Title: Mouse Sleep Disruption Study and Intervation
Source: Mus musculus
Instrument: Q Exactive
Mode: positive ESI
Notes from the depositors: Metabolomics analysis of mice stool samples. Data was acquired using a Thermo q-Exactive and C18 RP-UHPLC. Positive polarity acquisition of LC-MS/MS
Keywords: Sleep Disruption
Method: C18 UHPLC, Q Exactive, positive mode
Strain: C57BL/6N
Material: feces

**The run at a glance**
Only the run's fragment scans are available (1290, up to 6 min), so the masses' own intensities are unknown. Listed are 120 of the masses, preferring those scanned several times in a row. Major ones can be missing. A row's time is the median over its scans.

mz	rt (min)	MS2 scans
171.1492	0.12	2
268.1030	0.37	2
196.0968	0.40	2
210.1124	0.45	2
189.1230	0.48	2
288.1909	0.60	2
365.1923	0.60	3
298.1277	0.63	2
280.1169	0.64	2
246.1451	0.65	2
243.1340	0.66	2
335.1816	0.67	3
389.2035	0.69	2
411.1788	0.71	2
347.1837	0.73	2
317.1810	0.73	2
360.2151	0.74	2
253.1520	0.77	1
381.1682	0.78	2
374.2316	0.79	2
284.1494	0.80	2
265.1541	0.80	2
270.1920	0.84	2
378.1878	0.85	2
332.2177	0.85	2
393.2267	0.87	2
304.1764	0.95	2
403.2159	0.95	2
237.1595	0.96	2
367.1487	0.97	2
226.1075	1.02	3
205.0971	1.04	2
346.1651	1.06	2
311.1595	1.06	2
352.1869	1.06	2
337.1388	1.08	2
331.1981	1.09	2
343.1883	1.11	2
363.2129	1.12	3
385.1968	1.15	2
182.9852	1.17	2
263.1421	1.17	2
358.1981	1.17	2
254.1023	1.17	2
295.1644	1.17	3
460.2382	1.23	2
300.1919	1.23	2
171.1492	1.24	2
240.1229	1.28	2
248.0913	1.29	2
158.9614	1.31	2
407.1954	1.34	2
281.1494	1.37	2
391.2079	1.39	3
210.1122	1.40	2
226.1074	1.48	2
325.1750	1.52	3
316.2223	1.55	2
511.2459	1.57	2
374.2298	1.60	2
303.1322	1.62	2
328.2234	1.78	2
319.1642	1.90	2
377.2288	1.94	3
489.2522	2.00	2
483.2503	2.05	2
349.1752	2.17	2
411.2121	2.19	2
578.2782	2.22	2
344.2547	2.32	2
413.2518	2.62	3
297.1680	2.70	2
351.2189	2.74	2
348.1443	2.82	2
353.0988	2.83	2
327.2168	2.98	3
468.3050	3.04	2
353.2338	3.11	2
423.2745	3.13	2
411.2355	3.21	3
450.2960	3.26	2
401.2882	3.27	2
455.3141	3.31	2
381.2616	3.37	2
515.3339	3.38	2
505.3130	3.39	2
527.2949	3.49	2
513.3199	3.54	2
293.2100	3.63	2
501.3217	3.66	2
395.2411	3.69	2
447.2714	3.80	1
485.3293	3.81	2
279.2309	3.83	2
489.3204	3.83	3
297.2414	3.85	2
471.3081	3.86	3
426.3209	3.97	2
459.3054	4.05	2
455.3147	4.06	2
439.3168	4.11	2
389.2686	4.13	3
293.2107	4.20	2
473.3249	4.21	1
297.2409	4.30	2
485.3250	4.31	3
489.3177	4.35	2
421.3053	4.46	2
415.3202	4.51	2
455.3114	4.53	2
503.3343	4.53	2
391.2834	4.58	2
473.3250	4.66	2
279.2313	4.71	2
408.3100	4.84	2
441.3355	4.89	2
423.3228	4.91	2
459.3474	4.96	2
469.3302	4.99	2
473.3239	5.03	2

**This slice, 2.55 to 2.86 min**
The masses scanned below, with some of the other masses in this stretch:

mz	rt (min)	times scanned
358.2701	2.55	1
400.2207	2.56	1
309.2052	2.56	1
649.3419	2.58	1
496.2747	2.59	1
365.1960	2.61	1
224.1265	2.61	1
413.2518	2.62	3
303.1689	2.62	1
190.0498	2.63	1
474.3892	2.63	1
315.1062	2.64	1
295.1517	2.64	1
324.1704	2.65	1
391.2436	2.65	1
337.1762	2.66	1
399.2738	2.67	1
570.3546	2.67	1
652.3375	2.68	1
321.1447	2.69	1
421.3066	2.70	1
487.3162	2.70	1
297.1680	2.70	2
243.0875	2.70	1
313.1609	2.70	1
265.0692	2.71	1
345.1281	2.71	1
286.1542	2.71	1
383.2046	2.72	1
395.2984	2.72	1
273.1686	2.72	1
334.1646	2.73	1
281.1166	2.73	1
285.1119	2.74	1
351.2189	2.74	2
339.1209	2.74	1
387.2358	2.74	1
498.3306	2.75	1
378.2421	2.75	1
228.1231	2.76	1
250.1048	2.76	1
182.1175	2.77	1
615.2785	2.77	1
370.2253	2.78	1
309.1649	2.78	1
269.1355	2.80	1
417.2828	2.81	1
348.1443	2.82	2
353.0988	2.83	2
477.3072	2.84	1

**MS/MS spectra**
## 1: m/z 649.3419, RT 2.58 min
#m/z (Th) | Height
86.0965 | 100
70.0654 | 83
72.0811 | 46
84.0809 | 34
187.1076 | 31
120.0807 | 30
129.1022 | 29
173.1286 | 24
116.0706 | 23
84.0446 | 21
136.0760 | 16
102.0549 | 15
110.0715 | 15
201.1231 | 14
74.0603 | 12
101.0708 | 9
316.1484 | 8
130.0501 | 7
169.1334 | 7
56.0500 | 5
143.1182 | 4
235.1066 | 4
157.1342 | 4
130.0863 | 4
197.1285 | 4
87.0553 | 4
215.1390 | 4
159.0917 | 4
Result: Small ions: 130.0501 C5H8NO3+, 116.0706 C5H10NO2+, 102.0549 C4H8NO2+, 101.0708 C4H9N2O+, 86.0965 C5H12N+, 84.0809 C5H10N+, 84.0446 C4H6NO+, 74.0603 C3H8NO+, 72.0811 C4H10N+, 70.0654 C4H8N+.

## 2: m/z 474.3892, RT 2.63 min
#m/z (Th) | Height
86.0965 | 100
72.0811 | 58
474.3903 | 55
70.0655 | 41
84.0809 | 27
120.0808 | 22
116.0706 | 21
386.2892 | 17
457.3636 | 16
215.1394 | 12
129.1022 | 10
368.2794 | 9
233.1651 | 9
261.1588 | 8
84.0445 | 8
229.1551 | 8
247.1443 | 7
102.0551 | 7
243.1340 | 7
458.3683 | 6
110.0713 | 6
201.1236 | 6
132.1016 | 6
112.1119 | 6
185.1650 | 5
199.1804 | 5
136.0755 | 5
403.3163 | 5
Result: Best ion formula, uncertain: C25H52N3O5+.
Fragment ions:
70.0655: C4H8N+
72.0811: C4H10N+
84.0445: C4H6NO+
84.0809: C5H10N+
86.0965: C5H12N+
102.0551: C4H8NO2+
110.0713: C5H8N3+
112.1119: C7H14N+
116.0706: C5H10NO2+
132.1016: C6H14NO2+
136.0755: C8H10NO+
185.1650: C10H21N2O+
199.1804: C11H23N2O+
201.1236: C9H17N2O3+
215.1394: C10H19N2O3+
229.1551: C11H21N2O3+
233.1651: C14H21N2O+
243.1340: C11H19N2O4+
247.1443: C14H19N2O2+
386.2892: C21H40NO5+ (loss of C4H12N2)
403.3163: C21H43N2O5+ (loss of C4H9N)
457.3636: C25H49N2O5+ (loss of NH3)
474.3903: C25H52N3O5+ precursor

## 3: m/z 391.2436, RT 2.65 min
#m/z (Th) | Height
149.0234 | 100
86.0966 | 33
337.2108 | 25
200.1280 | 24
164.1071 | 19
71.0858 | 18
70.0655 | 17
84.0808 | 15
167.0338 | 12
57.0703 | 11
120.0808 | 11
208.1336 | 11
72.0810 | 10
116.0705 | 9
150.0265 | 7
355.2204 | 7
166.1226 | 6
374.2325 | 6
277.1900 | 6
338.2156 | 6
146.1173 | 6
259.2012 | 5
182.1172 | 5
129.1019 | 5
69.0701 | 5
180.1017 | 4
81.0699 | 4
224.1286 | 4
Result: Mass differences fit 3 H2O to 337.2108. Small ions: 116.0705 C5H10NO2+, 86.0966 C5H12N+, 84.0808 C5H10N+, 72.0810 C4H10N+, 71.0858 C5H11+, 70.0655 C4H8N+, 57.0703 C4H9+.

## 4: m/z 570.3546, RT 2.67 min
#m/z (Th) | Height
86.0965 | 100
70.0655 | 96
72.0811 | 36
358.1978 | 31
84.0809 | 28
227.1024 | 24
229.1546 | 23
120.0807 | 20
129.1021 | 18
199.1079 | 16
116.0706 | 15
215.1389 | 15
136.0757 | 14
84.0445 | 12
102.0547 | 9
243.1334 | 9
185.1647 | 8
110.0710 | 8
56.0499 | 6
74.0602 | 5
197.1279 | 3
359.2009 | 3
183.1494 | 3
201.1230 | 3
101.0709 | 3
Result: Small ions: 116.0706 C5H10NO2+, 102.0547 C4H8NO2+, 86.0965 C5H12N+, 84.0809 C5H10N+, 84.0445 C4H6NO+, 74.0602 C3H8NO+, 72.0811 C4H10N+, 70.0655 C4H8N+, 56.0499 C3H6N+.

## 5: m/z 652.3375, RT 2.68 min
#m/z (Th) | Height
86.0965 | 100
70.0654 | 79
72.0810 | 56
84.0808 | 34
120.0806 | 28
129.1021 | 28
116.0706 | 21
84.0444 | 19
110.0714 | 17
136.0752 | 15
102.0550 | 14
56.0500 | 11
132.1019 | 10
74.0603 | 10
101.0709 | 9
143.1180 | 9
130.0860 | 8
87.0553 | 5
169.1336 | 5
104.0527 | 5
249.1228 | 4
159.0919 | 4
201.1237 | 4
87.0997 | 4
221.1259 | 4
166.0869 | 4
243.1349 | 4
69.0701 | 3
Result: Small ions: 116.0706 C5H10NO2+, 102.0550 C4H8NO2+, 101.0709 C4H9N2O+, 87.0553 C3H7N2O+, 86.0965 C5H12N+, 84.0808 C5H10N+, 84.0444 C4H6NO+, 74.0603 C3H8NO+, 72.0810 C4H10N+, 70.0654 C4H8N+, 56.0500 C3H6N+.

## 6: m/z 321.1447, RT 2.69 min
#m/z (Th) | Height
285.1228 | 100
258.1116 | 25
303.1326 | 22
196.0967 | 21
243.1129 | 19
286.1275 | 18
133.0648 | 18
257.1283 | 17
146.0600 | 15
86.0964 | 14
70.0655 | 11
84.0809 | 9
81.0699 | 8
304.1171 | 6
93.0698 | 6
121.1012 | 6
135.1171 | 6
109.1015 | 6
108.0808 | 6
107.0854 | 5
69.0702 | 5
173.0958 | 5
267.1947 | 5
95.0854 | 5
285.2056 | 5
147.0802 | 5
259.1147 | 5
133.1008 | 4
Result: C16H21N2O5+; most likely C16H20N2O5 as [M+H]+. No structure assigned.
Fragment ions:
69.0702: C5H9+
70.0655: C4H8N+
81.0699: C6H9+
84.0809: C5H10N+
86.0964: C5H12N+
93.0698: C7H9+
95.0854: C7H11+
107.0854: C8H11+
108.0808: C7H10N+
109.1015: C8H13+
121.1012: C9H13+
133.0648: C9H9O+
133.1008: C10H13+
135.1171: C10H15+
146.0600: C9H8NO+
147.0802: C10H11O+
173.0958: C12H13O+
196.0967: C10H14NO3+
243.1129: C14H15N2O2+ (loss of C2H6O3)
257.1283: C15H17N2O2+ (loss of CH2O2 + H2O)
258.1116: C15H16NO3+ (loss of CH5NO2)
285.1228: C16H17N2O3+ (loss of 2 H2O)
303.1326: C16H19N2O4+ (loss of H2O)
304.1171: C16H18NO5+ (loss of NH3)

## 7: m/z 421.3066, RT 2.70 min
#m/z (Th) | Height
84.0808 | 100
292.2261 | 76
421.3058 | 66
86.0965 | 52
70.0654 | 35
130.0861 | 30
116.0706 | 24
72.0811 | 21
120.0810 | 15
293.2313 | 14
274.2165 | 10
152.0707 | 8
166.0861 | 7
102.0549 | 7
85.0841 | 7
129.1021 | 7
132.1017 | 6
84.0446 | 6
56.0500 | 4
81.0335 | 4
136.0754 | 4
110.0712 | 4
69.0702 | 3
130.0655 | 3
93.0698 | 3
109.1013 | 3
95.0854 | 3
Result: Best ion formula, uncertain: C24H41N2O4+. This scan alone may not settle the call.
Fragment ions:
56.0500: C3H6N+
70.0654: C4H8N+
72.0811: C4H10N+
84.0446: C4H6NO+
84.0808: C5H10N+
86.0965: C5H12N+
102.0549: C4H8NO2+
116.0706: C5H10NO2+
130.0861: C6H12NO2+
132.1017: C6H14NO2+
152.0707: C8H10NO2+
166.0861: C9H12NO2+
274.2165: C18H28NO+
292.2261: C18H30NO2+
421.3058: C24H41N2O4+ precursor

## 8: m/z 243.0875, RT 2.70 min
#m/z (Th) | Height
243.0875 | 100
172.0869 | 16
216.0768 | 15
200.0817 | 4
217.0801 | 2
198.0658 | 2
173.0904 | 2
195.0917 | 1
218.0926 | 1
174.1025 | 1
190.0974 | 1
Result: C12H10N4O2, seen as [M+H]+. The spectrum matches lumichrome, Cc1cc2nc3[nH]c(=O)[nH]c(=O)c3nc2cc1C (MSI level 2).
Fragment ions:
172.0869: C10H10N3+ (loss of C2HNO2)
198.0658: C11H8N3O+ (loss of CH3NO)
200.0817: C11H10N3O+ (loss of HNCO)
216.0768: C11H10N3O2+ (loss of HCN)
243.0875: C12H11N4O2+ precursor

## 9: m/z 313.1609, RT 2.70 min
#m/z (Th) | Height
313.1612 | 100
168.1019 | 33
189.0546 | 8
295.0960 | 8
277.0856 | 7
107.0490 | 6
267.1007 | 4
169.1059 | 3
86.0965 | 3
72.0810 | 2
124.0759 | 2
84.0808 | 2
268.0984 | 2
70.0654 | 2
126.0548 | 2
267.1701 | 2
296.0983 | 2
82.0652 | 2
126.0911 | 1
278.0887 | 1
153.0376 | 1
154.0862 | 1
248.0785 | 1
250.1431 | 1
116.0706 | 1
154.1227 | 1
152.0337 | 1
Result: Small ions: 86.0965 C5H12N+, 84.0808 C5H10N+, 72.0810 C4H10N+, 70.0654 C4H8N+.

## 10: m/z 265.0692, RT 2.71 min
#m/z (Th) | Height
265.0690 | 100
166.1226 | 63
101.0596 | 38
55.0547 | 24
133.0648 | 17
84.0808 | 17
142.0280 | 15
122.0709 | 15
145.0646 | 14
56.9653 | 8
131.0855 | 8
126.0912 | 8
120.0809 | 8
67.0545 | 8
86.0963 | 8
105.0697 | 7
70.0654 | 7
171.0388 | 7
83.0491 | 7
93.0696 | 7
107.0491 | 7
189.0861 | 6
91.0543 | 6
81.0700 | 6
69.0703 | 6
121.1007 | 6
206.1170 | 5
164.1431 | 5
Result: Appears at about the same time as scan 8, and together they fit one molecule, C12H10N4O2, as [M+H]+ there and [M+Na]+ here. That would make the ion C12H10N4NaO2+.

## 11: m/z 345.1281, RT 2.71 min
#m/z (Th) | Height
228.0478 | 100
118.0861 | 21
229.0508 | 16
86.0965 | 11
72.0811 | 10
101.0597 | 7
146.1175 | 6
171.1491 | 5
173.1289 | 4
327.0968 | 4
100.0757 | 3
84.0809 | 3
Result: Best ion formula, uncertain: C14H21N2O8+. This spectrum alone may not be enough to confirm it. Some main peaks are unassigned, so the spectrum may be mixed.

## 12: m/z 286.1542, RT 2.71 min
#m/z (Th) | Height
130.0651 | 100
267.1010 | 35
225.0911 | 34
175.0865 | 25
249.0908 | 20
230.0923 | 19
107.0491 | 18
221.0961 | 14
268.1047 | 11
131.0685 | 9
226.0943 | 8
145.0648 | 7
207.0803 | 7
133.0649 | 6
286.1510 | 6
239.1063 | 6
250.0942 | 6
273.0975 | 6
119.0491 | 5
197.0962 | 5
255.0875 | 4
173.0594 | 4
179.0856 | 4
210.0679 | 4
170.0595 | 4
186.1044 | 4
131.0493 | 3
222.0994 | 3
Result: Best ion formula, uncertain: C16H20N3O2+.
Fragment ions:
107.0491: C7H7O+
119.0491: C8H7O+
130.0651: C9H8N+
133.0649: C9H9O+
145.0648: C10H9O+
173.0594: C11H9O2+
175.0865: C10H11N2O+
179.0856: C14H11+
197.0962: C14H13O+ (loss of C2H7N3O)
207.0803: C15H11O+
225.0911: C15H13O2+ (loss of CH7N3)
230.0923: C12H12N3O2+ (loss of C4H8)

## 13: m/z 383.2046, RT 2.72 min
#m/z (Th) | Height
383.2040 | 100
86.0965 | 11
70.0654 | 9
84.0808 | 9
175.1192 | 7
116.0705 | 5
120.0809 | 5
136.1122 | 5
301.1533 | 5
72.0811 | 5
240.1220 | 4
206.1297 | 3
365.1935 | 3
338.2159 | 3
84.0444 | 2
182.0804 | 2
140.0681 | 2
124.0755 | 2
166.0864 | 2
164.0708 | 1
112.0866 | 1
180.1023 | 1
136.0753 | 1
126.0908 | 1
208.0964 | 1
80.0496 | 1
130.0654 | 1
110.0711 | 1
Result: Ranked ion formulas (unconfirmed): C14H32N4O6P+, score 0.19. Mass differences fit H2O to 365.1935. Small ions: 136.1122 C9H14N+, 130.0654 C9H8N+, 116.0705 C5H10NO2+, 86.0965 C5H12N+, 84.0808 C5H10N+, 84.0444 C4H6NO+, 80.0496 C5H6N+, 72.0811 C4H10N+, 70.0654 C4H8N+.

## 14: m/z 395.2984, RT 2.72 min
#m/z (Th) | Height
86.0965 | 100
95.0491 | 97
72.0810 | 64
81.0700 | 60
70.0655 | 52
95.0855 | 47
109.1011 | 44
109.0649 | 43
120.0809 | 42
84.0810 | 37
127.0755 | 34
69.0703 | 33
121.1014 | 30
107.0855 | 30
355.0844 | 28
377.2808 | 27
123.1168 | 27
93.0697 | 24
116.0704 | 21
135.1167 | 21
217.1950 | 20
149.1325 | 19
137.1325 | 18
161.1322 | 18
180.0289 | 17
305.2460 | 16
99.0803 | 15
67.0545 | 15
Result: Small ions: 161.1322 C12H17+, 149.1325 C11H17+, 137.1325 C10H17+, 135.1167 C10H15+, 123.1168 C9H15+, 121.1014 C9H13+, 116.0704 C5H10NO2+, 109.1011 C8H13+, 107.0855 C8H11+, 95.0855 C7H11+, 93.0697 C7H9+, 86.0965 C5H12N+, 84.0810 C5H10N+, 81.0700 C6H9+, 72.0810 C4H10N+, 70.0655 C4H8N+, 69.0703 C5H9+, 67.0545 C5H7+.

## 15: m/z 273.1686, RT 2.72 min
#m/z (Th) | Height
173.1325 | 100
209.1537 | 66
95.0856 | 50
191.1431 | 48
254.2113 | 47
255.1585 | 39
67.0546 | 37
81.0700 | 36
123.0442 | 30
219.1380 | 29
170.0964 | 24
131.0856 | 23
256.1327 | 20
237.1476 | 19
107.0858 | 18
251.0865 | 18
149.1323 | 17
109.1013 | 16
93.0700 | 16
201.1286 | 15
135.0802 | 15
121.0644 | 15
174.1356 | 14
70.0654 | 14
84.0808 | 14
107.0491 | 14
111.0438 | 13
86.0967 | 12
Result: Mass differences fit H2O to 255.1585, 2 H2O to 237.1476, 3 H2O to 219.1380, CH2O2 + H2O to 209.1537. Small ions: 173.1325 C13H17+, 149.1323 C11H17+, 131.0856 C10H11+, 109.1013 C8H13+, 107.0858 C8H11+, 95.0856 C7H11+, 93.0700 C7H9+, 86.0967 C5H12N+, 84.0808 C5H10N+, 81.0700 C6H9+, 70.0654 C4H8N+, 67.0546 C5H7+.

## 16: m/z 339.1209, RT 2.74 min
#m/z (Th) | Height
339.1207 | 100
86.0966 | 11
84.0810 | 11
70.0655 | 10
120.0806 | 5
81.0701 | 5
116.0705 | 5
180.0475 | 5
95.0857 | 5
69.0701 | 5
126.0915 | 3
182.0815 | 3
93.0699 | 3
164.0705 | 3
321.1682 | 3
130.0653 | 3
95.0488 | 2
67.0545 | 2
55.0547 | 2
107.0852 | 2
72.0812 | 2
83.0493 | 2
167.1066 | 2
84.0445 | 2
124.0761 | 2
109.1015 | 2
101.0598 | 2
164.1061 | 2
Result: Ranked ion formulas (unconfirmed): C12H23N2O7S+, score 0.17. Small ions: 130.0653 C9H8N+, 116.0705 C5H10NO2+, 109.1015 C8H13+, 107.0852 C8H11+, 95.0857 C7H11+, 93.0699 C7H9+, 86.0966 C5H12N+, 84.0810 C5H10N+, 84.0445 C4H6NO+, 81.0701 C6H9+, 72.0812 C4H10N+, 70.0655 C4H8N+, 69.0701 C5H9+, 67.0545 C5H7+, 55.0547 C4H7+.

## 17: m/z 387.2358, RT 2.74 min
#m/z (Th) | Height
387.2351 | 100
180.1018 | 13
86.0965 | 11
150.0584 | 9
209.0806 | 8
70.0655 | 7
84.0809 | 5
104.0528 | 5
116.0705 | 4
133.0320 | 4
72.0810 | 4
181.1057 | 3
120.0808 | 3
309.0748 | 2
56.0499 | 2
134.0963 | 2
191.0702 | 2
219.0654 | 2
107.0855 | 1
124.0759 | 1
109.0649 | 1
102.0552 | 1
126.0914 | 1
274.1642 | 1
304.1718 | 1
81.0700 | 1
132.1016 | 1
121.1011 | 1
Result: Small ions: 134.0963 C9H12N+, 121.1011 C9H13+, 116.0705 C5H10NO2+, 107.0855 C8H11+, 102.0552 C4H8NO2+, 86.0965 C5H12N+, 84.0809 C5H10N+, 81.0700 C6H9+, 72.0810 C4H10N+, 70.0655 C4H8N+, 56.0499 C3H6N+.

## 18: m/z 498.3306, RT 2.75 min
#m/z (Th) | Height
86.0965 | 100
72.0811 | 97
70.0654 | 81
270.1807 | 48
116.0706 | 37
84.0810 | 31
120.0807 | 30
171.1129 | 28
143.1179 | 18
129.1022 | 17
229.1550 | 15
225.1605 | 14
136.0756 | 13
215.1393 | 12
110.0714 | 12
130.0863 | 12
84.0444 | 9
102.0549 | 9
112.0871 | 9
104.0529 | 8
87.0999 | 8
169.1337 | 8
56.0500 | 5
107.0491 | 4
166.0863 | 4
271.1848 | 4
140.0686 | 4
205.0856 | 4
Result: Best ion formula, uncertain: C24H44N5O6+. Another ion of the same compound would help confirm this.
Fragment ions:
56.0500: C3H6N+
70.0654: C4H8N+
72.0811: C4H10N+
84.0444: C4H6NO+
84.0810: C5H10N+
86.0965: C5H12N+
102.0549: C4H8NO2+
107.0491: C7H7O+
110.0714: C5H8N3+
112.0871: C5H10N3+
116.0706: C5H10NO2+
130.0863: C6H12NO2+
136.0756: C8H10NO+
143.1179: C7H15N2O+
166.0863: C9H12NO2+
169.1337: C9H17N2O+
171.1129: C8H15N2O2+
215.1393: C10H19N2O3+
225.1605: C12H21N2O2+
229.1550: C11H21N2O3+
270.1807: C13H24N3O3+

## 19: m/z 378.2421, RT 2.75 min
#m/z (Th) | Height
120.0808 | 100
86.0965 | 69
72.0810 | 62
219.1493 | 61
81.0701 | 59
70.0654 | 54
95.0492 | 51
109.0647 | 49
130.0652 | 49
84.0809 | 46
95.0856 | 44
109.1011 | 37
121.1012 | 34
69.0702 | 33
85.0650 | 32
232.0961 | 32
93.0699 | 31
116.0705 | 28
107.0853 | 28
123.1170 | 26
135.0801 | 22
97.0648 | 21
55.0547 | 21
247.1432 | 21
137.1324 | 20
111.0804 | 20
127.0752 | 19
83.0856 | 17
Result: Ranked ion formulas (unconfirmed): C25H32NO2+, score 0.58; C18H37NO5P+, score 0.11. Under C25H32NO2+: fragment formulas: 137.1324 C10H17+, 135.0801 C9H11O+, 130.0652 C9H8N+, 127.0752 C7H11O2+, 123.1170 C9H15+, 121.1012 C9H13+, 116.0705 C5H10NO2+, 111.0804 C7H11O+, 109.1011 C8H13+, 109.0647 C7H9O+, 107.0853 C8H11+, 97.0648 C6H9O+, 95.0856 C7H11+, 95.0492 C6H7O+, 93.0699 C7H9+, 86.0965 C5H12N+, 85.0650 C5H9O+, 84.0809 C5H10N+, 83.0856 C6H11+, 81.0701 C6H9+, 72.0810 C4H10N+, 70.0654 C4H8N+, 69.0702 C5H9+, 55.0547 C4H7+.

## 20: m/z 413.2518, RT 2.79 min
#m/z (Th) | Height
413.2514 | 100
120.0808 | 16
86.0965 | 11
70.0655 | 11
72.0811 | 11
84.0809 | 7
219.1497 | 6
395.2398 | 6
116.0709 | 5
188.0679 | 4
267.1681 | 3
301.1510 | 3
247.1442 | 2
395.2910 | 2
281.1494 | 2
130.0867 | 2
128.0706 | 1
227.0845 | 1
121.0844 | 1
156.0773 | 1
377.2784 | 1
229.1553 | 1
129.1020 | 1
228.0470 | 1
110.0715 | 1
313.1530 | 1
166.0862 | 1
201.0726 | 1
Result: Best ion formula, uncertain: C23H33N4O3+. Another ion of the same compound would help confirm this.
Fragment ions:
70.0655: C4H8N+
72.0811: C4H10N+
84.0809: C5H10N+
86.0965: C5H12N+
110.0715: C5H8N3+
116.0709: C5H10NO2+
128.0706: C6H10NO2+
130.0867: C6H12NO2+
156.0773: C6H10N3O2+
166.0862: C9H12NO2+
188.0679: C9H8N4O+•
219.1497: C13H19N2O+
227.0845: C18H11+
229.1553: C11H21N2O3+
247.1442: C14H19N2O2+
267.1681: C14H23N2O3+
313.1530: C18H21N2O3+
413.2514: C23H33N4O3+ precursor

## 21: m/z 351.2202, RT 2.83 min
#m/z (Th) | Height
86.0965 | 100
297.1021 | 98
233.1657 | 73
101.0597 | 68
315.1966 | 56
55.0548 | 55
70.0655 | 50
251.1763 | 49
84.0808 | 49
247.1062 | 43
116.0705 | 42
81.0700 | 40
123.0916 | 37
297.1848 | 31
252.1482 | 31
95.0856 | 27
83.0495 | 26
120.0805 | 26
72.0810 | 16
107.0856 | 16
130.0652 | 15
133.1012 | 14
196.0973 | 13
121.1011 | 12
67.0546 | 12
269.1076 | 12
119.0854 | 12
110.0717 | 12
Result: Small ions: 133.1012 C10H13+, 130.0652 C9H8N+, 123.0916 C7H11N2+, 121.1011 C9H13+, 119.0854 C9H11+, 116.0705 C5H10NO2+, 107.0856 C8H11+, 95.0856 C7H11+, 86.0965 C5H12N+, 84.0808 C5H10N+, 81.0700 C6H9+, 72.0810 C4H10N+, 70.0655 C4H8N+, 67.0546 C5H7+, 55.0548 C4H7+.

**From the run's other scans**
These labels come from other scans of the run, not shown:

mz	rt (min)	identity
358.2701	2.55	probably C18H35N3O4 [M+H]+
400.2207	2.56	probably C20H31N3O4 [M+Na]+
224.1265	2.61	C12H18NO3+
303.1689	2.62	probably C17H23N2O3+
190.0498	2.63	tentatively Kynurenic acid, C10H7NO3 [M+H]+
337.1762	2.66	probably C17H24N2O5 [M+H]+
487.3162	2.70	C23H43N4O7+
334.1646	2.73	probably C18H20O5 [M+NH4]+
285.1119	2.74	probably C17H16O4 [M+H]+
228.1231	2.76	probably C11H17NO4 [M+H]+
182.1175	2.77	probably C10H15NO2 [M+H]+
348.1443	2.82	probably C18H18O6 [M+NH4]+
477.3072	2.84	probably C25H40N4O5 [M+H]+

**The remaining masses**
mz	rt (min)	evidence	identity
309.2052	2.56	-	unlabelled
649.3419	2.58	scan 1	unlabelled
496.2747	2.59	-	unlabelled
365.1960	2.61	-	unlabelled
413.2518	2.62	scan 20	tentatively C23H33N4O3+
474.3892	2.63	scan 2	tentatively C25H52N3O5+
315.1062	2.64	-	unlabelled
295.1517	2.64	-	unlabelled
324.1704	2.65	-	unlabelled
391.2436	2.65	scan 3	unlabelled
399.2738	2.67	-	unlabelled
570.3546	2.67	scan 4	unlabelled
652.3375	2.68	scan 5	unlabelled
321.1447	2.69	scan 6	probably C16H20N2O5 [M+H]+
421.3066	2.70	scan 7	tentatively C24H41N2O4+
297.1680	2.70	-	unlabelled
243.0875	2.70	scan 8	putatively lumichrome, C12H10N4O2 [M+H]+
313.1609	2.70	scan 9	unlabelled
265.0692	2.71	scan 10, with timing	probably [M+Na]+ of the molecule that gives 243.0875 (putatively lumichrome)
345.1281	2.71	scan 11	tentatively C14H21N2O8+ (the spectrum may be mixed)
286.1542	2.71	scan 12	tentatively C16H20N3O2+
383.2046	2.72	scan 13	unlabelled
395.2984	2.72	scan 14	unlabelled
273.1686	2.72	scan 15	unlabelled
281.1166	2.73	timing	probably [M+H-2H2O]+ of the molecule that gives 334.1646 (C18H20O5)
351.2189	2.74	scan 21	unlabelled
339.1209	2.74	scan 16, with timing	probably [M+Na]+ of the molecule that gives 334.1646 (C18H20O5)
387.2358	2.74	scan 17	unlabelled
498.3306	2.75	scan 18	tentatively C24H44N5O6+
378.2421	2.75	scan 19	unlabelled
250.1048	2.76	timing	probably [M+Na]+ of the molecule that gives 228.1231 (C11H17NO4)
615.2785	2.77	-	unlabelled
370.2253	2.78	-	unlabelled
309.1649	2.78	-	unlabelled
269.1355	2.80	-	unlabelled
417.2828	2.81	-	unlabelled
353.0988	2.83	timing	probably [M+Na]+ of the molecule that gives 348.1443 (C18H18O6)

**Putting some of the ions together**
- At 2.70 min, 2 masses probably come from one molecule, putatively lumichrome (C12H10N4O2): 243.0875 [M+H]+ and 265.0692 [M+Na]+.
- At 2.73 min, 3 masses probably come from one molecule, C18H20O5: 334.1646 [M+NH4]+, 339.1209 [M+Na]+ and 281.1166 [M+H-2H2O]+.
- At 2.76 min, 2 masses probably come from one molecule, C11H17NO4: 228.1231 [M+H]+ and 250.1048 [M+Na]+.
- At 2.82 min, 2 masses probably come from one molecule, C18H18O6: 348.1443 [M+NH4]+ and 353.0988 [M+Na]+.